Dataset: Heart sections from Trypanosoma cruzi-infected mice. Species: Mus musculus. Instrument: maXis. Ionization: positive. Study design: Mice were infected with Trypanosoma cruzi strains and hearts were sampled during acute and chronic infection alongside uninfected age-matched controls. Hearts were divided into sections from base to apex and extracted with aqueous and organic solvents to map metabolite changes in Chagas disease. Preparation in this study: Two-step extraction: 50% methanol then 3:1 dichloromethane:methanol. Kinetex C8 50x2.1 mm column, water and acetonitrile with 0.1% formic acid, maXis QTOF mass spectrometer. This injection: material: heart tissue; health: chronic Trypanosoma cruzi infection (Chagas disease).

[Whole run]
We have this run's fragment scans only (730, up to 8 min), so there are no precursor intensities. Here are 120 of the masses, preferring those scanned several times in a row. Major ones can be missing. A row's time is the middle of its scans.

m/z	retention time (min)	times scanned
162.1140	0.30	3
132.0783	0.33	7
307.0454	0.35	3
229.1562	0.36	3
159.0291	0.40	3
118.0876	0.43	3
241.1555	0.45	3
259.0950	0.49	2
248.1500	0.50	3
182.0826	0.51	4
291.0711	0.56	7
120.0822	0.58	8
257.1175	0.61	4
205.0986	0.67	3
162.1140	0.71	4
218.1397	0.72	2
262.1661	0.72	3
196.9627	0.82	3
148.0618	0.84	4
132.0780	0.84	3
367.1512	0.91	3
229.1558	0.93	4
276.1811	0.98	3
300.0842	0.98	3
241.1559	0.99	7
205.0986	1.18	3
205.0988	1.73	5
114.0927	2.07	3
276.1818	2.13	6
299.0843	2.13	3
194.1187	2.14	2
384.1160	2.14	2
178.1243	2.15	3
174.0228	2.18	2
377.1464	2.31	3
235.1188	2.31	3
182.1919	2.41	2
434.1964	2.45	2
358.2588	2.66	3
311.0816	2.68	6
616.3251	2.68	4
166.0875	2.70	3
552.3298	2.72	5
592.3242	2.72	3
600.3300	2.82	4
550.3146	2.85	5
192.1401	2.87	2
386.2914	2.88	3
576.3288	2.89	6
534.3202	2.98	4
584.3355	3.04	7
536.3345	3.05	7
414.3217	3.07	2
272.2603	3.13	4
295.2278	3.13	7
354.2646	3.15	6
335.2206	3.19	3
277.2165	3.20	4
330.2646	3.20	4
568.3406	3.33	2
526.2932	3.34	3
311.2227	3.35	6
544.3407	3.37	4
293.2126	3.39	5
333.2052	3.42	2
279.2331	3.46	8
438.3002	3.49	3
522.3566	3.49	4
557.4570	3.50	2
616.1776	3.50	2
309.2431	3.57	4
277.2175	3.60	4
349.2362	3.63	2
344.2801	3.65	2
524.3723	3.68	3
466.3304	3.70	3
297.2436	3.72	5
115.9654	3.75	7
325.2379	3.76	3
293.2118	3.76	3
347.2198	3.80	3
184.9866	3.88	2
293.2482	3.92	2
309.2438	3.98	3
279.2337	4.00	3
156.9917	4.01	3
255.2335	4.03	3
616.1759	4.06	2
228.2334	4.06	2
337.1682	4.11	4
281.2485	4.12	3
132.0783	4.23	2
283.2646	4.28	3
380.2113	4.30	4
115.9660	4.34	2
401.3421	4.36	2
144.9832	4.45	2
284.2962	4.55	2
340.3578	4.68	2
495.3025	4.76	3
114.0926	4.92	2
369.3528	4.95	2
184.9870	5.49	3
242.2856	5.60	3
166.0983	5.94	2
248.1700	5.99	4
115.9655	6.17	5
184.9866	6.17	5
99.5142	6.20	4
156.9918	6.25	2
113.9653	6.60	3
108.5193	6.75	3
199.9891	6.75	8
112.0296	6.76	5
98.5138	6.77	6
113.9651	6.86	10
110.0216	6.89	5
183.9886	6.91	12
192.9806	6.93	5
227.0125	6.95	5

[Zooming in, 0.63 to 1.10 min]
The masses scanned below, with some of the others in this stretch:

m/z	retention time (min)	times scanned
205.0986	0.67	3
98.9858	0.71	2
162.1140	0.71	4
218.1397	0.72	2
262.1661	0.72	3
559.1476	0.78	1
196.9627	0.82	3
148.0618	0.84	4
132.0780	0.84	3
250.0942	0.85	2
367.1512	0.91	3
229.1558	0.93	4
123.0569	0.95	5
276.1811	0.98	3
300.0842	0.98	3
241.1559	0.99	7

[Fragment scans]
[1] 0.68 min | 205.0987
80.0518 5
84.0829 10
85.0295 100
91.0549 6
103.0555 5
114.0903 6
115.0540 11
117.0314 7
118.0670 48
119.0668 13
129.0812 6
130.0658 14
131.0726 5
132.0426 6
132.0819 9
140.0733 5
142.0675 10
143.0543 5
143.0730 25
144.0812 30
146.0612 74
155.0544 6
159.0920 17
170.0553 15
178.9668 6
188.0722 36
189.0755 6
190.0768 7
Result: Likely Tryptophan, NC(Cc1c[nH]c2ccccc12)C(=O)O (C11H12N2O2, [M+H]+). Confidence 0.78. Likely class: Indoles and derivatives.
Annotated peaks: 188.0722 C11H10NO2+ (NH3 lost); 159.0920 C10H11N2+ tryptophan immonium; 146.0612 C9H8NO+ (C2H5NO lost); 144.0812 C10H10N+ (CH3NO2 lost); 142.0675 C10H8N+ (CH5NO2 lost); 140.0733 C7H10NO2+ (C4H3N lost); 132.0819 C9H10N+ (*Cc1c[nH]c2ccccc12); 130.0658 C9H8N+ indolylmethyl (quinolinium); 118.0670 C8H8N+ (*c1c[nH]c2ccccc12); 115.0540 C9H7+ (C2H6N2O2 lost); 103.0555 C8H7+ (C3H6N2O2 lost); 91.0549 C7H7+ (C4H6N2O2 lost); 85.0295 C4H5O2+ (C7H8N2 lost); 84.0829 C5H10N+ (C6H3NO2 lost); 80.0518 C5H6N+ (C6H7NO2 lost)
Structure candidates for C11H12N2O2 [M+H]+, most likely first: Tryptophan, NC(Cc1c[nH]c2ccccc12)C(=O)O (78%); none of these (22%)

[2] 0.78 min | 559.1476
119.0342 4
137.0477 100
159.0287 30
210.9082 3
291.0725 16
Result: Best ion formula, uncertain: C20H24N8NaO10+. This scan alone may not settle the call. Confidence 0.76.

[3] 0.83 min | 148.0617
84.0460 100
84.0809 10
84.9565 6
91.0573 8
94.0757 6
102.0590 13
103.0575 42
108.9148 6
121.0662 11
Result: C5H10NO4+; most likely C5H9NO4 as [M+H]+. No structure assigned. This scan alone may not settle the call. Confidence 0.86.
Annotated peaks: 84.0460 C4H6NO+ (CH2O2 + H2O lost)
Structure candidates for C5H9NO4 [M+H]+, most likely first: glutamic acid, NC(CCC(=O)O)C(=O)O (35%); 4-Hydroxyglutamate semialdehyde, NC(CC(O)C=O)C(=O)O (8%); 2-amino-3-hydroxy-4-oxopentanoic acid, CC(=O)C(O)C(N)C(=O)O (in silico) (3%); none of these (54%)

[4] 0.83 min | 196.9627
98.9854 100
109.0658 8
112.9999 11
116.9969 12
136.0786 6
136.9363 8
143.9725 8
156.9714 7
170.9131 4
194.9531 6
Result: Likely inorganic or metal-containing ion. Confidence 0.80.

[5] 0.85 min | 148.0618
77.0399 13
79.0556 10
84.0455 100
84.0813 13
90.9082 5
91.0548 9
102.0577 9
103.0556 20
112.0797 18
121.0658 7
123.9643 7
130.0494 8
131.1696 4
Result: C5H10NO4+; most likely C5H9NO4 as [M+H]+. No structure assigned. This scan alone may not settle the call. Confidence 0.84.
Annotated peaks: 130.0494 C5H8NO3+ (H2O lost); 102.0577 C4H8NO2+ (CH2O2 lost); 84.0455 C4H6NO+ (CH2O2 + H2O lost)
Structure candidates for C5H9NO4 [M+H]+, most likely first: glutamic acid, NC(CCC(=O)O)C(=O)O (32%); 4-Hydroxyglutamate semialdehyde, NC(CC(O)C=O)C(=O)O (5%); none of these (63%)

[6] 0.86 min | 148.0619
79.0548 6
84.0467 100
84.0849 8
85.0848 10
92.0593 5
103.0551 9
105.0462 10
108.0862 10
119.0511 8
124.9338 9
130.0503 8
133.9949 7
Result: [M+H]+ of C5H9NO4; best candidate, uncertain: glutamic acid, NC(CCC(=O)O)C(=O)O. This scan alone may not settle the call. Confidence 0.61.
Annotated peaks: 130.0503 C5H8NO3+ (H2O lost); 84.0467 C4H6NO+ (CH2O2 + H2O lost)
Structure candidates for C5H9NO4 [M+H]+, most likely first: glutamic acid, NC(CCC(=O)O)C(=O)O (61%); 4-amino-4-(dioxiran-3-yl)butanoic acid, NC(CCC(=O)O)C1OO1 (3%); none of these (36%)

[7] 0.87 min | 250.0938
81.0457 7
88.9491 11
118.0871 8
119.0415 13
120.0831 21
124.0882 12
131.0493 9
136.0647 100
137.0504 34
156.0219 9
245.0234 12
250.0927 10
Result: C10H12N5O3+; most likely C10H11N5O3 as [M+H]+. No structure assigned. This scan alone may not settle the call. Confidence 0.74.
Annotated peaks: 124.0882 C6H10N3+ (C4H2N2O3 lost); 120.0831 C8H10N+ (C2H2N4O3 lost); 81.0457 C4H5N2+ (C6H7N3O3 lost)

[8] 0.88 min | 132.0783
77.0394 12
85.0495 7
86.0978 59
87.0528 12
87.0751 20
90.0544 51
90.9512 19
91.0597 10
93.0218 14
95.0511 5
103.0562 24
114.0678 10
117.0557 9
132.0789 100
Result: Likely Creatine, CN(CC(=O)O)C(=N)N (C4H9N3O2, [M+H]+). Some main peaks are unassigned, so the spectrum may be mixed.

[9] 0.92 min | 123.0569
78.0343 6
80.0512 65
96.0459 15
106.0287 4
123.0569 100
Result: Composition C6H7N2O+; not identified further. Confidence 0.93. Likely class: Pyridines and derivatives. This scan alone may not settle the call.
Annotated peaks: 123.0569 C6H7N2O+ (precursor); 106.0287 C6H4NO+ (NH3 lost); 96.0459 C5H6NO+ (HCN lost); 80.0512 C5H6N+ (HNCO lost); 78.0343 C5H4N+ (CH3NO lost)

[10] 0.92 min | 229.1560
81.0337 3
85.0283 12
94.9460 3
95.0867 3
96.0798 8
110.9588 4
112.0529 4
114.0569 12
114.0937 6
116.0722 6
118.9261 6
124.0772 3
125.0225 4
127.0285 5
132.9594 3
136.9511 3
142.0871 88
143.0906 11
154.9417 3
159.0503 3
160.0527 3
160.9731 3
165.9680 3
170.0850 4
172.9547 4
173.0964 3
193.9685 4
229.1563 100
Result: [M]+ of C11H21N2O3; best candidate, uncertain: Tmap, CC(C(=O)N1CCCC1C(=O)[O-])[N+](C)(C)C. Confidence 0.64.
Annotated peaks: 229.1563 C11H21N2O3+ (precursor); 170.0850 C8H12NO3+ (C3H9N lost); 142.0871 C7H12NO2+ (C4H9NO lost); 116.0722 C5H10NO2+ (C6H11NO lost); 114.0937 C6H12NO+ (C5H9NO2 lost); 114.0569 C5H8NO2+ (C6H13NO lost); 85.0283 C4H5O2+ (C7H16N2O lost)
Structure candidates, most likely first: Tmap, CC(C(=O)N1CCCC1C(=O)[O-])[N+](C)(C)C as [M]+ (64%); C[N+](C)(C)CCC(=O)N1CCCC1C(=O)O as [M]+ (in silico) (3%); none of these (33%)

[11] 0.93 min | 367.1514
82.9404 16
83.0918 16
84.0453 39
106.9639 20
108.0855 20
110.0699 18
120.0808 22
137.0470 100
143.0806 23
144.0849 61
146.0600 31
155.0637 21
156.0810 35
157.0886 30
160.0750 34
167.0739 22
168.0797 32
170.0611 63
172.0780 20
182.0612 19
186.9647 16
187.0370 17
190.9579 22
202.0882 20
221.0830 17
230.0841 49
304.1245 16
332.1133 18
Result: Best ion formula, uncertain: C17H23N2O7+. This spectrum alone may not be enough to confirm it. Confidence 0.57.
Annotated peaks: 332.1133 C17H18NO6+ (H2O + NH3 lost); 304.1245 C16H18NO5+ (CH5NO2 lost); 230.0841 C13H12NO3+ (C4H11NO4 lost); 221.0830 C12H13O4+ (C5H10N2O3 lost); 202.0882 C12H12NO2+ (C5H11NO5 lost); 187.0370 C6H7N2O5+ (C11H16O2 lost); 182.0612 C12H8NO+; 172.0780 C11H10NO+ (C6H13NO6 lost); 170.0611 C11H8NO+ (C6H15NO6 lost); 167.0739 C9H11O3+; 157.0886 C8H13O3+; 156.0810 C11H10N+; 155.0637 C10H7N2+; 146.0600 C9H8NO+; 137.0470 C4H9O5+; 120.0808 C8H10N+; 84.0453 C4H6NO+

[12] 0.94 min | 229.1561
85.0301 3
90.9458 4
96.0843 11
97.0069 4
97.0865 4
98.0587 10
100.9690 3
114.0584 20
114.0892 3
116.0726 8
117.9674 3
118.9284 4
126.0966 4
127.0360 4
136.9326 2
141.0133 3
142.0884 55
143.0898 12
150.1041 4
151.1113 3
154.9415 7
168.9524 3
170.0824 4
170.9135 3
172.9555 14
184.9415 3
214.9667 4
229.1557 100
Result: Best ion formula, uncertain: C11H21N2O3+. This scan alone may not settle the call.

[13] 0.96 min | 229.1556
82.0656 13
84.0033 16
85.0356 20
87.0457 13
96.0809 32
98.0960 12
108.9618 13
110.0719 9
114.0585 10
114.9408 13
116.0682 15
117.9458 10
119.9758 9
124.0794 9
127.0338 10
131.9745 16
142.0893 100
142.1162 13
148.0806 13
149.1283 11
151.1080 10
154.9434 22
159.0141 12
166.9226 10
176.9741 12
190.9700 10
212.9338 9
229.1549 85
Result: [M]+ of C11H21N2O3; best candidate, uncertain: Tmap, CC(C(=O)N1CCCC1C(=O)[O-])[N+](C)(C)C. This scan alone may not settle the call. Confidence 0.63.
Annotated peaks: 229.1549 C11H21N2O3+ (precursor); 151.1080 C5H15N2O3+ (C6H6 lost); 149.1283 C6H17N2O2+ (C5H4O lost); 142.0893 C7H12NO2+ (C4H9NO lost); 98.0960 C6H12N+ (C5H9NO3 lost); 96.0809 C6H10N+ (C5H11NO3 lost); 87.0457 C4H7O2+ (C7H14N2O lost); 82.0656 C5H8N+ (C6H13NO3 lost)
Structure candidates for C11H20N2O3 [M]+, most likely first: Tmap, CC(C(=O)N1CCCC1C(=O)[O-])[N+](C)(C)C (63%); none of these (37%)

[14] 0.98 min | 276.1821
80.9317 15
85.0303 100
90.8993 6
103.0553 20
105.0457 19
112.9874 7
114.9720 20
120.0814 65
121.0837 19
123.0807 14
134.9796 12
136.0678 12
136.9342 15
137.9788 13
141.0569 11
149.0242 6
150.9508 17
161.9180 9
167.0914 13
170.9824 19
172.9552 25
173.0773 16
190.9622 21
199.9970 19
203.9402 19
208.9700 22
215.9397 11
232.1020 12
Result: Best ion formula, uncertain: C13H26NO5+. This scan alone may not settle the call. Some main peaks are unassigned, so the spectrum may be mixed.

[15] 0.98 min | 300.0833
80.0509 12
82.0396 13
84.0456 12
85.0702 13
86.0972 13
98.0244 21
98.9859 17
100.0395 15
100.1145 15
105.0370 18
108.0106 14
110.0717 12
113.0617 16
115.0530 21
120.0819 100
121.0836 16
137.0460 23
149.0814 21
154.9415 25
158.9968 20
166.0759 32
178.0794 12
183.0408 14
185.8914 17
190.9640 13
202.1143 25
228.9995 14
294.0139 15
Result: C9H19NO8P+; most likely C9H18NO8P as [M+H]+. No structure assigned. This scan alone may not settle the call. Confidence 0.74.
Annotated peaks: 149.0814 C6H13O4+ (C3H6NO4P lost); 137.0460 C4H9O5+ (C5H10NO3P lost); 120.0819 C8H10N+; 113.0617 C6H9O2+ (C3H10NO6P lost); 100.1145 C6H14N+ (C3H5O8P lost); 100.0395 C4H6NO2+; 98.9859 H4O4P+; 98.0244 C4H4NO2+; 86.0972 C5H12N+; 84.0456 C4H6NO+; 80.0509 C5H6N+
Structure candidates for C9H18NO8P [M+H]+, most likely first: Phosphopantothenic acid, CC(C)(COP(=O)(O)O)C(O)C(=O)NCCC(=O)O (33%); none of these (67%)

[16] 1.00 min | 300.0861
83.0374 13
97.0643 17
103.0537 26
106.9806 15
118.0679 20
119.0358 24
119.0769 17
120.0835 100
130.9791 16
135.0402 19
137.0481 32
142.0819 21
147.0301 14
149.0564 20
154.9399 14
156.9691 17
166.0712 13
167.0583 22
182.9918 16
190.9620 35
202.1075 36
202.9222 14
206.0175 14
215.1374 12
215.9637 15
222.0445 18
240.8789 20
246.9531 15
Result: C9H19NO8P+; most likely C9H18NO8P as [M+H]+. No structure assigned. This scan alone may not settle the call. Confidence 0.81.
Annotated peaks: 202.1075 C9H16NO4+ (H3PO4 lost); 166.0712 C5H12NO5+ (C4H7O3P lost); 154.9399 CO7P+ (C8H19NO lost); 147.0301 C5H7O5+ (C4H12NO3P lost); 120.0835 C8H10N+; 119.0358 C4H7O4+ (C5H12NO4P lost); 118.0679 C8H8N+; 103.0537 C8H7+; 97.0643 C6H9O+
Structure candidates for C9H18NO8P [M+H]+, most likely first: Phosphopantothenic acid, CC(C)(COP(=O)(O)O)C(O)C(=O)NCCC(=O)O (37%); none of these (63%)

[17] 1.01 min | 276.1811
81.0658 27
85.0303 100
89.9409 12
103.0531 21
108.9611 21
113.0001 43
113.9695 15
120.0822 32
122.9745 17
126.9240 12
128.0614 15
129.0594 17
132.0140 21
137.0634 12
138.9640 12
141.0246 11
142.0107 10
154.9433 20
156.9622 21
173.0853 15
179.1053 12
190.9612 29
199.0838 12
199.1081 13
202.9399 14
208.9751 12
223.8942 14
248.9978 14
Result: Best ion formula, uncertain: C13H26NO5+. This scan alone may not settle the call. Some main peaks are unassigned, so the spectrum may be mixed.

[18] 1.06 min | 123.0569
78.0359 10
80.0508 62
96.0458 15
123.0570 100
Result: Likely Nicotinamide, NC(=O)c1cccnc1 (C6H6N2O, [M+H]+). This scan alone may not settle the call. Confidence 0.78.
Annotated peaks: 123.0570 C6H7N2O+ (precursor); 96.0458 C5H6NO+ (HCN lost); 80.0508 C5H6N+ (HNCO lost); 78.0359 C5H4N+ (CH3NO lost)
Structure candidates for C6H6N2O [M+H]+, most likely first: Nicotinamide, NC(=O)c1cccnc1 (78%); none of these (22%)

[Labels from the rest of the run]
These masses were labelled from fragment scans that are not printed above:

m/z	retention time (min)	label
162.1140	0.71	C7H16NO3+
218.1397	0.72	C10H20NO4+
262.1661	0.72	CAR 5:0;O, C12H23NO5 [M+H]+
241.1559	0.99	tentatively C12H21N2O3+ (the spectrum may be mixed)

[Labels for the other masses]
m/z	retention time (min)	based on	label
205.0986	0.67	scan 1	likely Tryptophan, C11H12N2O2 [M+H]+
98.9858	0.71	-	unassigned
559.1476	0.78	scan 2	tentatively C20H24N8NaO10+
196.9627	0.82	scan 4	probably an inorganic or metal-containing ion
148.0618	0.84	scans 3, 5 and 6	tentatively glutamic acid, C5H9NO4 [M+H]+
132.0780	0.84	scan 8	likely Creatine, C4H9N3O2 [M+H]+ (the spectrum may be mixed)
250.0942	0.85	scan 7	probably C10H11N5O3 [M+H]+
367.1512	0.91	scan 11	tentatively C17H23N2O7+
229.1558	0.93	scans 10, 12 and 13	tentatively Tmap, C11H21N2O3 [M]+
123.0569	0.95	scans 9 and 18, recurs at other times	likely Nicotinamide, C6H6N2O [M+H]+ (perhaps background, or a peak's tail)
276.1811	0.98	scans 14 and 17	tentatively C13H26NO5+ (the spectrum may be mixed)
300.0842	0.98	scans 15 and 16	probably C9H18NO8P [M+H]+